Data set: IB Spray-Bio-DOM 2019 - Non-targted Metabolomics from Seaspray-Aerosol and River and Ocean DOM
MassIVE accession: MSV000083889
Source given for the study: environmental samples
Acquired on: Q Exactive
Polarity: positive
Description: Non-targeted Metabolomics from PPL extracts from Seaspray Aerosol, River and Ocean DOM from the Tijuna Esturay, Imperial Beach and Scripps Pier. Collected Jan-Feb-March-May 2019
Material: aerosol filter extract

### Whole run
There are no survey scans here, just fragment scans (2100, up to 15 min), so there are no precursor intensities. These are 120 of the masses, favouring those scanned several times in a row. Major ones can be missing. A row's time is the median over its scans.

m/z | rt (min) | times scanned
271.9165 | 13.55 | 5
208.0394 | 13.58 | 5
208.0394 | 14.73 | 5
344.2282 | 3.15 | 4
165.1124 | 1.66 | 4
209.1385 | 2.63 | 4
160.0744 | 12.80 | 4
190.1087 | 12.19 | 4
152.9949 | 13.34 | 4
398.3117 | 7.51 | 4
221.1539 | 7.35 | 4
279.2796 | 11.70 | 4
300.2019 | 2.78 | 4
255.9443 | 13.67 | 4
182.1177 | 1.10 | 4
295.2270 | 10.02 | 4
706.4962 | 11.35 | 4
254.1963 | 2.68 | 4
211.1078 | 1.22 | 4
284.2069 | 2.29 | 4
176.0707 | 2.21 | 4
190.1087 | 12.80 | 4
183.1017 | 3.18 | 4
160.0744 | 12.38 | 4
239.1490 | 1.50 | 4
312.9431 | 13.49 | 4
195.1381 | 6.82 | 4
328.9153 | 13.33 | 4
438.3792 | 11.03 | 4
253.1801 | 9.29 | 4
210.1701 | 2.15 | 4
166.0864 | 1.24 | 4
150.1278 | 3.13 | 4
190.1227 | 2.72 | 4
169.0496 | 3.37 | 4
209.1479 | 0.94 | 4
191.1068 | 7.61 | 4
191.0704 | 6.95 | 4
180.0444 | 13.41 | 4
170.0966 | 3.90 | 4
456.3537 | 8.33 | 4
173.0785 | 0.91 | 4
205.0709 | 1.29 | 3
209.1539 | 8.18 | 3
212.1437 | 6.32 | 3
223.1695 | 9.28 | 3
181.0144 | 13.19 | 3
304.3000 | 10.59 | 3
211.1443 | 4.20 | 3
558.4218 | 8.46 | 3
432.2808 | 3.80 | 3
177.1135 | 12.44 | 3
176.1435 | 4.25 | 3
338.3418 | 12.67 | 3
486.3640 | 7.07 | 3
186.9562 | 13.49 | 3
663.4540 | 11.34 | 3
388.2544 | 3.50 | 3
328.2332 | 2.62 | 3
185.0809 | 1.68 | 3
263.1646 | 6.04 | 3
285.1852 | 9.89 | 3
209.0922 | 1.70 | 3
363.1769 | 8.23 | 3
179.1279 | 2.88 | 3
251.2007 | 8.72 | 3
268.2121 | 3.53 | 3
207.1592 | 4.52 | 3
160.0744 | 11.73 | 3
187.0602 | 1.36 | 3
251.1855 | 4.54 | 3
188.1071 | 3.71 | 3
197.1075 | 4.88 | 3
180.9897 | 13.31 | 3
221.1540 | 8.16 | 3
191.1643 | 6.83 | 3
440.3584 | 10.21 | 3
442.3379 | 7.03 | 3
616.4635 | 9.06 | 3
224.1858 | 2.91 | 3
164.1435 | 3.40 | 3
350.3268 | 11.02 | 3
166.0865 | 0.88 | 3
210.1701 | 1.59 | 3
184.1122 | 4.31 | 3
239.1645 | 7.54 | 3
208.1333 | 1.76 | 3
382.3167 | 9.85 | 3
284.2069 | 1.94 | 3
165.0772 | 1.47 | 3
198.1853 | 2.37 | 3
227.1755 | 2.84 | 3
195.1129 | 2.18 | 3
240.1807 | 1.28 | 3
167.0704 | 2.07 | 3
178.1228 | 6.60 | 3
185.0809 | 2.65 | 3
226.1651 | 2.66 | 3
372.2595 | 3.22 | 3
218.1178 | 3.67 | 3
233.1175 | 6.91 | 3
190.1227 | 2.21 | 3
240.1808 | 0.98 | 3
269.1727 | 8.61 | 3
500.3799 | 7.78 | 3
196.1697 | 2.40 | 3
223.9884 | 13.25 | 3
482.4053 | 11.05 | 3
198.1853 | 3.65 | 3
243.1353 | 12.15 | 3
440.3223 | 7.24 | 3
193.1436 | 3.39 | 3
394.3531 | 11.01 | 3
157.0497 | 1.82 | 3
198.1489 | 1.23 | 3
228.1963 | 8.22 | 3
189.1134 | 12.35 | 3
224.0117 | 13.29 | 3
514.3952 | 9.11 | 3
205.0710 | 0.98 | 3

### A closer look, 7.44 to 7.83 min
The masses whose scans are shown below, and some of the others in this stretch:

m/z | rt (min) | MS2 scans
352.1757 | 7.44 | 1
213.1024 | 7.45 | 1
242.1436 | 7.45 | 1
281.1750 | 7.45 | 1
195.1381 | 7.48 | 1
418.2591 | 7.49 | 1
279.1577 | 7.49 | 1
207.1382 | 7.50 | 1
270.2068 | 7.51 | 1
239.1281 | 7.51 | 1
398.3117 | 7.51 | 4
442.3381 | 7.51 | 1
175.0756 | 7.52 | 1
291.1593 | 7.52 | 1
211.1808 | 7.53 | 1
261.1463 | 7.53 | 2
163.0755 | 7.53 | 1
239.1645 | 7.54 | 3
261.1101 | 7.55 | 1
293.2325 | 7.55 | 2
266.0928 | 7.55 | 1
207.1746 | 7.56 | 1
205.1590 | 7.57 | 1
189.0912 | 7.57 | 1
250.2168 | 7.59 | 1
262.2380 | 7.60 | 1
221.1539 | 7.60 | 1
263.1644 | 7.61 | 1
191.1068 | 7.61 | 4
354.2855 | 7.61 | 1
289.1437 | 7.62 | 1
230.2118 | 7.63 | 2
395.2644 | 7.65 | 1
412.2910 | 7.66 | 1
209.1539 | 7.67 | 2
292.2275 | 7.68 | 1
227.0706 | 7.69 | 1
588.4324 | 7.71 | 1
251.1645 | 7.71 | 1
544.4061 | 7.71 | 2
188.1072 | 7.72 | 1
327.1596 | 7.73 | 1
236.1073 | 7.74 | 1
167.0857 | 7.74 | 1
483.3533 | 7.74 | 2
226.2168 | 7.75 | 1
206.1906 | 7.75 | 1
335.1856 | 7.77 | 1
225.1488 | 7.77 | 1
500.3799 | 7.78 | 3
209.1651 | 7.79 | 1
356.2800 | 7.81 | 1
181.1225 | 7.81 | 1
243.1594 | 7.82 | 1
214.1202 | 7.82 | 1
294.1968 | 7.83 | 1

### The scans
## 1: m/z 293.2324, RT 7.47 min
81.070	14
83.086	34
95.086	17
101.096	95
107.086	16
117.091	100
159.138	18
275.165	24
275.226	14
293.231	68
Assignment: Assigned ions: 159.138 C9H19O2+, 117.091 C6H13O2+, 101.096 C6H13O+, 83.086 C6H11+. C15H33O5+; most likely C15H32O5 as [M+H]+. No structure assigned. Estimated probability 0.93.

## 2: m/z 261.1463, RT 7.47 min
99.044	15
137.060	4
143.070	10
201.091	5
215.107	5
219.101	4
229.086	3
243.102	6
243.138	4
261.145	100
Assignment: Ion formula C14H22NaO3+; adduct and structure open. Another ion of the same compound would help confirm this. Estimated probability 0.98.

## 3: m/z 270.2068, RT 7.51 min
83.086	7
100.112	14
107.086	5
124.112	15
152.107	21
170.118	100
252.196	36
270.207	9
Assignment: Fragments: 252.196 C15H26NO2+, 170.118 C9H16NO2+. C15H28NO3+; most likely C15H27NO3 as [M+H]+. No structure assigned. Estimated probability 0.98.

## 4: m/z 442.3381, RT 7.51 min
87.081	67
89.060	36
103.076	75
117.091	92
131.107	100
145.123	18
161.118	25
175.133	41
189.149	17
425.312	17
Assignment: Assigned ions: 131.107 C7H15O2+, 117.091 C6H13O2+, 103.076 C5H11O2+, 87.081 C5H11O+. C21H48NO8+; most likely C21H44O8 as [M+NH4]+. No structure assigned. Estimated probability 0.99. Likely class: Organooxygen compounds.

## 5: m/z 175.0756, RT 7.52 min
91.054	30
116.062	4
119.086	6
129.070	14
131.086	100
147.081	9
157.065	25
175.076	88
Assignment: Fragment formulas: 157.065 C11H9O+, 131.086 C10H11+, 129.070 C10H9+, 91.054 C7H7+. Ion formula C11H11O2+; adduct and structure open. Estimated probability 1.00.

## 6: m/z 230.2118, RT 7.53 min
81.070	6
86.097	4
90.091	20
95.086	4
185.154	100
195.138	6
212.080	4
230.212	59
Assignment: Losses from the precursor: C2H7N to 185.154. C13H28NO2+; most likely C13H27NO2 as [M+H]+. No structure assigned. Estimated probability 0.84.
Structure candidates for C13H27NO2 [M+H]+, most likely first:
CCCCCCCCC(=O)N(CC)CCO (in silico) (0.11)
2-(dimethylamino)ethyl nonanoate, CCCCCCCCC(=O)OCCN(C)C (0.05)
methyl 6-(dimethylamino)-3,3,5,5-tetramethylhexanoate, COC(=O)CC(C)(C)CC(C)(C)CN(C)C (0.04)
other (0.80)

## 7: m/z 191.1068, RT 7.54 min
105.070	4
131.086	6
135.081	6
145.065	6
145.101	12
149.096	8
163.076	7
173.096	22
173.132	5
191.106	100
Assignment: Ion formula C12H15O2+; adduct and structure open. Estimated probability 1.00.

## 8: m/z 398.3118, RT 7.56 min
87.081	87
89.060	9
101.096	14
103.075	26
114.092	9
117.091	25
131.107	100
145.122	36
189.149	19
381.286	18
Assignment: Peaks explained: 145.122 C8H17O2+, 131.107 C7H15O2+, 103.075 C5H11O2+, 87.081 C5H11O+. C19H44NO7+; most likely C19H40O7 as [M+NH4]+. No structure assigned. Estimated probability 0.94. Likely class: Organooxygen compounds.
Structure candidates for C19H40O7 [M+NH4]+, most likely first:
CCCCOCCOCCOCCOCCOCCOCCOCCC (0.20)
other (0.80)

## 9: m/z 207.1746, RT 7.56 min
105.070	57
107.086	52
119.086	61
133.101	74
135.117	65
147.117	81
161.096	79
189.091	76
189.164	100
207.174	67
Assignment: Fragments: 189.164 C14H21+, 147.117 C11H15+, 135.117 C10H15+, 133.101 C10H13+, 119.086 C9H11+, 105.070 C8H9+. Ion formula C14H23O+; adduct and structure open. Estimated probability 1.00.

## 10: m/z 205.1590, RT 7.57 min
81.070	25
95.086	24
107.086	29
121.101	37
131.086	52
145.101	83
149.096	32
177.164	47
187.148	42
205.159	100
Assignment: Assigned ions: 145.101 C11H13+, 131.086 C10H11+. Ion formula C14H21O+; adduct and structure open. Estimated probability 1.00.

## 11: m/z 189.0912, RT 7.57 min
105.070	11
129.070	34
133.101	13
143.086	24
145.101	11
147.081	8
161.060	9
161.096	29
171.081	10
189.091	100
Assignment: Fragment formulas: 161.096 C11H13O+, 129.070 C10H9+. Ion formula C12H13O2+; adduct and structure open. Estimated probability 0.99.

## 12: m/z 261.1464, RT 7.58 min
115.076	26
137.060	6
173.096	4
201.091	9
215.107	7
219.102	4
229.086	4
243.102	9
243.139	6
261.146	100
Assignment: C14H22NaO3+; most likely C14H22O3 as [M+Na]+. No structure assigned. Another ion of the same compound would help confirm this. Estimated probability 0.85.

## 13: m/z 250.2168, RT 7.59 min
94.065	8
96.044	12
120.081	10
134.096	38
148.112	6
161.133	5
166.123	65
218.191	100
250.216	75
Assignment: Assigned ions: 218.191 C15H24N+, 166.123 C10H16NO+. C16H28NO+; most likely C16H27NO as [M+H]+. No structure assigned. Estimated probability 0.82.

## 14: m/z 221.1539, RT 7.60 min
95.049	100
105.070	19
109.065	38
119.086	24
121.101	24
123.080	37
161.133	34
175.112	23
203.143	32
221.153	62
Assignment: Ion formula C14H21O2+; adduct and structure open. Estimated probability 1.00.

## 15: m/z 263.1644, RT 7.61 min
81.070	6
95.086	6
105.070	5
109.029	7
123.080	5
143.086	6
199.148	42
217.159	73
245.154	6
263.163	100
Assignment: Fragment formulas: 217.159 C15H21O+, 199.148 C15H19+, 109.029 C6H5O2+. C16H23O3+; most likely C16H22O3 as [M+H]+. No structure assigned. Estimated probability 0.91.

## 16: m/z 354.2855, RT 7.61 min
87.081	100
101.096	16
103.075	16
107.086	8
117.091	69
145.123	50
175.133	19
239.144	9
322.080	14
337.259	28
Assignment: Fragment formulas: 337.259 C17H37O6+, 175.133 C9H19O3+, 145.123 C8H17O2+, 117.091 C6H13O2+, 103.075 C5H11O2+, 87.081 C5H11O+. C17H40NO6+; most likely C17H36O6 as [M+NH4]+. No structure assigned. Estimated probability 0.93.
Structure candidates for C17H36O6 [M+NH4]+, most likely first:
CCOCC(C)OCC(C)OCC(C)OCC(C)OCC(C)O (0.10)
other (0.90)

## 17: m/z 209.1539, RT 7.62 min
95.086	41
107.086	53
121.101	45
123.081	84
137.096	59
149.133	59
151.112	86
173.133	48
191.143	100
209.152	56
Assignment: Fragments: 191.143 C13H19O+, 151.112 C10H15O+, 123.081 C8H11O+. Ion formula C13H21O2+; adduct and structure open. Estimated probability 1.00.

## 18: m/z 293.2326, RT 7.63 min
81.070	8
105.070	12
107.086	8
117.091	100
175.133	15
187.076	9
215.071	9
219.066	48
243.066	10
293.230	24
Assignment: Assigned product ions: 175.133 C9H19O3+, 117.091 C6H13O2+, 107.086 C8H11+, 105.070 C8H9+, 81.070 C6H9+. C15H33O5+; most likely C15H32O5 as [M+H]+. No structure assigned. Estimated probability 0.92. Likely class: Organooxygen compounds.

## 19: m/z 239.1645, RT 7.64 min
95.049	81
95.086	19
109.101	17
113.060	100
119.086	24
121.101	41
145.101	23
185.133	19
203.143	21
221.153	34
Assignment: Appears at about the same time as scan 12, and together they fit one molecule, C14H22O3, as [M+Na]+ there and [M+H]+ here. That would make the ion C14H23O3+.

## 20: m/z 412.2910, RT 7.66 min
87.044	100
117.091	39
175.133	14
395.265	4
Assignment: Fragment formulas: 395.265 C19H39O8+, 175.133 C9H19O3+, 117.091 C6H13O2+, 87.044 C4H7O2+. C19H42NO8+; most likely C19H38O8 as [M+NH4]+. No structure assigned. Estimated probability 0.97.
Structure candidates for C19H38O8 [M+NH4]+, most likely first:
CC(O)COC(C)COC(C)COC(C)COC(C)COC(C)COC=O (in silico) (0.14)
CC(COC(C)COC(C)COC(C)COC(C)COC(C)CO)OC=O (in silico) (0.06)
other (0.80)

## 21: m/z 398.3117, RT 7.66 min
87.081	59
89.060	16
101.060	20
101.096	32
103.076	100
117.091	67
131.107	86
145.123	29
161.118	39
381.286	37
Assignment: Assigned product ions: 131.107 C7H15O2+, 103.076 C5H11O2+. C19H44NO7+; most likely C19H40O7 as [M+NH4]+. No structure assigned. Estimated probability 0.94. Likely class: Organooxygen compounds.
Structure candidates for C19H40O7 [M+NH4]+, most likely first:
CCCCOCCOCCOCCOCCOCCOCCOCCC (0.20)
other (0.80)

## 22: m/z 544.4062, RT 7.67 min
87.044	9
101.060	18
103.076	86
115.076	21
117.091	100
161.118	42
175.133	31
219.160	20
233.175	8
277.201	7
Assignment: Assigned product ions: 219.160 C11H23O4+, 175.133 C9H19O3+, 161.118 C8H17O3+, 117.091 C6H13O2+, 115.076 C6H11O2+, 103.076 C5H11O2+. C26H58NO10+; most likely C26H54O10 as [M+NH4]+. No structure assigned. Estimated probability 0.99.
Structure candidates for C26H54O10 [M+NH4]+, most likely first:
CC(O)COC(C)COC(C)COC(C)COC(C)COC(C)COC(C)COC(C)COCCO (in silico) (0.15)
CCOCC(O)COC(C)COC(C)COC(C)COC(C)COC(C)COC(C)COC(C)CO (0.05)
CC(CO)OCC(C)OCC(C)OCC(C)OCC(C)OCC(C)OCC(C)OCC(C)OCCO (in silico) (0.05)
other (0.75)

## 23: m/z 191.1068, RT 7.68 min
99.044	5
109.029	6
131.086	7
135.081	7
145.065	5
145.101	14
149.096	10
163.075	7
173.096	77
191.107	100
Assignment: Peaks explained: 173.096 C12H13O+, 163.075 C10H11O2+, 149.096 C10H13O+, 145.101 C11H13+, 135.081 C9H11O+, 131.086 C10H11+. Ion formula C12H15O2+; adduct and structure open. Estimated probability 1.00.

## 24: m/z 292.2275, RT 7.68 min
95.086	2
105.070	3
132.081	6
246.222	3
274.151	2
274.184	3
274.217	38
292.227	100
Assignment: Fragments: 274.217 C18H28NO+, 246.222 C17H28N+, 132.081 C9H10N+, 105.070 C8H9+. Ion formula C18H30NO2+; adduct and structure open. Estimated probability 0.99.

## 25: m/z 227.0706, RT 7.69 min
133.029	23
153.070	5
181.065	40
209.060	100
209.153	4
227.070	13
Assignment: Fragment formulas: 209.060 C14H9O2+, 181.065 C13H9O+, 153.070 C12H9+, 133.029 C8H5O2+. C14H11O3+; most likely C14H10O3 as [M+H]+. No structure assigned. Estimated probability 0.94.

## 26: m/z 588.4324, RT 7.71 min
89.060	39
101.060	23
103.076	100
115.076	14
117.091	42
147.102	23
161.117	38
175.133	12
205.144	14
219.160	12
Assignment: Assigned product ions: 161.117 C8H17O3+, 117.091 C6H13O2+, 103.076 C5H11O2+, 89.060 C4H9O2+. C28H62NO11+; most likely C28H58O11 as [M+NH4]+. No structure assigned. Estimated probability 0.95. Likely class: Organooxygen compounds.

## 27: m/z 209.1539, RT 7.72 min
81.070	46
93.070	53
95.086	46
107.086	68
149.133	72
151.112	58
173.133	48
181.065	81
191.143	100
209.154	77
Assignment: Fragment formulas: 191.143 C13H19O+, 151.112 C10H15O+, 149.133 C11H17+, 107.086 C8H11+. Ion formula C13H21O2+; adduct and structure open. Estimated probability 1.00.
Structure candidates for C13H20O2 [M+H]+, most likely first:
CC(=O)C=CC12OC1(C)CCCC2(C)C (0.11)
3,3,5-trimethyl-4-[(E)-3-oxobut-1-enyl]cyclohexan-1-one, CC(=O)C=CC1C(C)CC(=O)CC1(C)C (0.03)
other (0.86)

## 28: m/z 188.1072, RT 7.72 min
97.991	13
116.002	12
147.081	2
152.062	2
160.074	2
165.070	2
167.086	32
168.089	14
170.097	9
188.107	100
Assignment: Losses from the precursor: H2O to 170.097. Peaks explained: 170.097 C12H12N+, 147.081 C10H11O+. Best ion formula, uncertain: C12H14NO+.

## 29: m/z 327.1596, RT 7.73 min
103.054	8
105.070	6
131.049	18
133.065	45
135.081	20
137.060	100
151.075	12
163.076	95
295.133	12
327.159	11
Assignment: Assigned ions: 163.076 C10H11O2+, 137.060 C8H9O2+, 135.081 C9H11O+, 133.065 C9H9O+. Ion formula C20H23O4+; adduct and structure open. Estimated probability 1.00.

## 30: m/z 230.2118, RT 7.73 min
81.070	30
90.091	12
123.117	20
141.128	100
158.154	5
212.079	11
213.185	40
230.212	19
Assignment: Fragment formulas: 213.185 C13H25O2+, 158.154 C9H20NO+, 141.128 C9H17O+, 123.117 C9H15+, 90.091 C4H12NO+, 81.070 C6H9+. Ion formula C13H28NO2+; adduct and structure open. Estimated probability 0.99.

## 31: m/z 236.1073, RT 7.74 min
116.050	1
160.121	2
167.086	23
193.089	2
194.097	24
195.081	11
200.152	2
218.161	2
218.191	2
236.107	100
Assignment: Fragments: 195.081 C14H11O+, 194.097 C14H12N+, 167.086 C13H11+, 116.050 C8H6N+. Ion formula C16H14NO+; adduct and structure open. Estimated probability 0.96.

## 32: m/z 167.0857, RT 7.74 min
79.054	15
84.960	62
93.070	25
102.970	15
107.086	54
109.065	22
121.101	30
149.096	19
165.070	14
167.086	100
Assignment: Ion formula C13H11+; adduct and structure open. Possibly formed in the source.

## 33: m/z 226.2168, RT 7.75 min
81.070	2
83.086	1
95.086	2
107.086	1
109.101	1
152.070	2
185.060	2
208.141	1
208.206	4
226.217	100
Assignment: Losses from the precursor: H2O to 208.206. Peaks explained: 208.206 C14H26N+, 109.101 C8H13+, 107.086 C8H11+, 95.086 C7H11+, 83.086 C6H11+, 81.070 C6H9+. C14H28NO+; most likely C14H27NO as [M+H]+. No structure assigned. Estimated probability 0.73.

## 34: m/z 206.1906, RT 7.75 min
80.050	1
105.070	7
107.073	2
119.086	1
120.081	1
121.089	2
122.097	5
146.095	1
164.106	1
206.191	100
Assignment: Assigned ions: 122.097 C8H12N+, 120.081 C8H10N+, 119.086 C9H11+, 105.070 C8H9+. C14H24N+; most likely C14H23N as [M+H]+. No structure assigned. Estimated probability 0.87.
Structure candidates for C14H23N [M+H]+, most likely first:
3-methyl-N-(2-phenylethyl)pentan-3-amine, CCC(C)(CC)NCCc1ccccc1 (0.16)
other (0.84)

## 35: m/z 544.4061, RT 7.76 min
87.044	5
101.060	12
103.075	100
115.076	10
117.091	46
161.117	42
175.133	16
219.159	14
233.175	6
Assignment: Assigned product ions: 117.091 C6H13O2+, 103.075 C5H11O2+. C26H58NO10+; most likely C26H54O10 as [M+NH4]+. No structure assigned. Estimated probability 0.99.
Structure candidates for C26H54O10 [M+NH4]+, most likely first:
CC(O)COC(C)COC(C)COC(C)COC(C)COC(C)COC(C)COC(C)COCCO (in silico) (0.15)
CCOCC(O)COC(C)COC(C)COC(C)COC(C)COC(C)COC(C)COC(C)CO (0.05)
CC(CO)OCC(C)OCC(C)OCC(C)OCC(C)OCC(C)OCC(C)OCC(C)OCCO (in silico) (0.05)
other (0.75)

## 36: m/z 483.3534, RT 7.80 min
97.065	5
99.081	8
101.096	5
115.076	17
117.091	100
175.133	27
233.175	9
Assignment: Likely PPG (8), CC(O)COC(C)COC(C)COC(C)COC(C)COC(C)COC(C)COC(C)CO or a close isomer (C24H50O9, [M+H]+). Estimated probability 0.89. Likely class: Organooxygen compounds.
Structure candidates for C24H50O9 [M+H]+, most likely first:
PPG (8), CC(O)COC(C)COC(C)COC(C)COC(C)COC(C)COC(C)COC(C)CO (0.32)
CC(O)COC(C)COC(C)COC(C)COCC(C)OCC(C)OCC(C)OCC(C)O (0.06)
other (0.62)

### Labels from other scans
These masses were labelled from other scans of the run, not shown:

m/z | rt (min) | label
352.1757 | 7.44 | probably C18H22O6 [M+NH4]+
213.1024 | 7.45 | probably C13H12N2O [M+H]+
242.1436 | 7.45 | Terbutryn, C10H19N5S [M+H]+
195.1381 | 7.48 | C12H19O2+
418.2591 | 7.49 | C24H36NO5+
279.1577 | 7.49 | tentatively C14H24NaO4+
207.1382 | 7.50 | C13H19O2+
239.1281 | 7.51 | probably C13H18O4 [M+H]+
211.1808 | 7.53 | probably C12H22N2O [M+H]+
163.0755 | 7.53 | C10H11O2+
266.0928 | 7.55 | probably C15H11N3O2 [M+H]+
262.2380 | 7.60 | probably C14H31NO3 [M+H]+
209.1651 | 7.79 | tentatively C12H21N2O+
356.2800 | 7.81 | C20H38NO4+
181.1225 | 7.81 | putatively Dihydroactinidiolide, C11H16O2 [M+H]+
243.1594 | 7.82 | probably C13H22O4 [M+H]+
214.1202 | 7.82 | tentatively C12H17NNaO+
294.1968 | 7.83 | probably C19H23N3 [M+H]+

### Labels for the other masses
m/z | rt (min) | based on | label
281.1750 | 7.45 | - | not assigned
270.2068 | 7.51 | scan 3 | probably C15H27NO3 [M+H]+
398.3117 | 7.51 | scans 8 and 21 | probably C19H40O7 [M+NH4]+, in a PEG-type series, so probably a contaminant
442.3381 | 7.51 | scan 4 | probably C21H44O8 [M+NH4]+, in a PEG-type series, so probably a contaminant
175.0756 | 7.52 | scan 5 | C11H11O2+
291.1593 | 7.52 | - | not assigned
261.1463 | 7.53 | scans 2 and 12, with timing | probably [M+Na]+ of the molecule that gives 239.1645 (C14H22O3)
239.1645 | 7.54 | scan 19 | probably C14H22O3 [M+H]+
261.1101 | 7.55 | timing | probably [M+Na]+ of the molecule that gives 239.1281 (C13H18O4)
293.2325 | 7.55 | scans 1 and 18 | probably C15H32O5 [M+H]+
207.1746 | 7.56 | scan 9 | C14H23O+
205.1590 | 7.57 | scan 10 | C14H21O+
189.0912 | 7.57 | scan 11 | C12H13O2+
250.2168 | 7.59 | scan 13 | probably C16H27NO [M+H]+
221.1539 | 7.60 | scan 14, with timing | probably [M+H-H2O]+ of the molecule that gives 239.1645 (C14H22O3)
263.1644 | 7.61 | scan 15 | probably C16H22O3 [M+H]+
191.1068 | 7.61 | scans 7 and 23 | C12H15O2+
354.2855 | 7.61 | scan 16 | probably C17H36O6 [M+NH4]+, in a PEG-type series, so probably a contaminant
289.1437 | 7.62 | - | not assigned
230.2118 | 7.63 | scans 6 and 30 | probably C13H27NO2 [M+H]+
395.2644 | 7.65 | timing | probably [M+H]+ of the molecule that gives 412.2910 (C19H38O8)
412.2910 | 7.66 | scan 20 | probably C19H38O8 [M+NH4]+
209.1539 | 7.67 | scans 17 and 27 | C13H21O2+
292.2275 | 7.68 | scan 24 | C18H30NO2+
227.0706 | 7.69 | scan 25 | probably C14H10O3 [M+H]+
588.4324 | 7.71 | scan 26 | probably C28H58O11 [M+NH4]+
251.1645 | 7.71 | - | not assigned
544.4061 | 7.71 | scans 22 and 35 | probably C26H54O10 [M+NH4]+
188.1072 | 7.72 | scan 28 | tentatively C12H14NO+
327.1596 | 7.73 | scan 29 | C20H23O4+
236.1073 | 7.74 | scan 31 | C16H14NO+
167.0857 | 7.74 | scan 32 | probably C13H11+
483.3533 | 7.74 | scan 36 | likely PPG (8) or an isomer, C24H50O9 [M+H]+, usually a lab contaminant
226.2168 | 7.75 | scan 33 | probably C14H27NO [M+H]+
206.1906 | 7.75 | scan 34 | probably C14H23N [M+H]+
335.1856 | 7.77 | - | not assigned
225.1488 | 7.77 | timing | probably [M+H-H2O]+ of the molecule that gives 243.1594 (C13H22O4)
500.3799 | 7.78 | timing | probably [M+NH4]+ of the molecule that gives 483.3533 (likely PPG (8) or an isomer), usually a lab contaminant

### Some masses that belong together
- At 7.51 min, 2 masses probably come from one molecule, C13H18O4: 239.1281 [M+H]+ and 261.1101 [M+Na]+.
- At 7.54 min, 3 masses probably come from one molecule, C14H22O3: 239.1645 [M+H]+, 261.1463 [M+Na]+ and 221.1539 [M+H-H2O]+.
- At 7.66 min, 2 masses probably come from one molecule, C19H38O8: 412.2910 [M+NH4]+ and 395.2644 [M+H]+.
- At 7.74 min, 2 masses probably come from one molecule, likely PPG (8) or an isomer (C24H50O9), usually a lab contaminant: 483.3533 [M+H]+ and 500.3799 [M+NH4]+.
- At 7.82 min, 2 masses probably come from one molecule, C13H22O4: 243.1594 [M+H]+ and 225.1488 [M+H-H2O]+.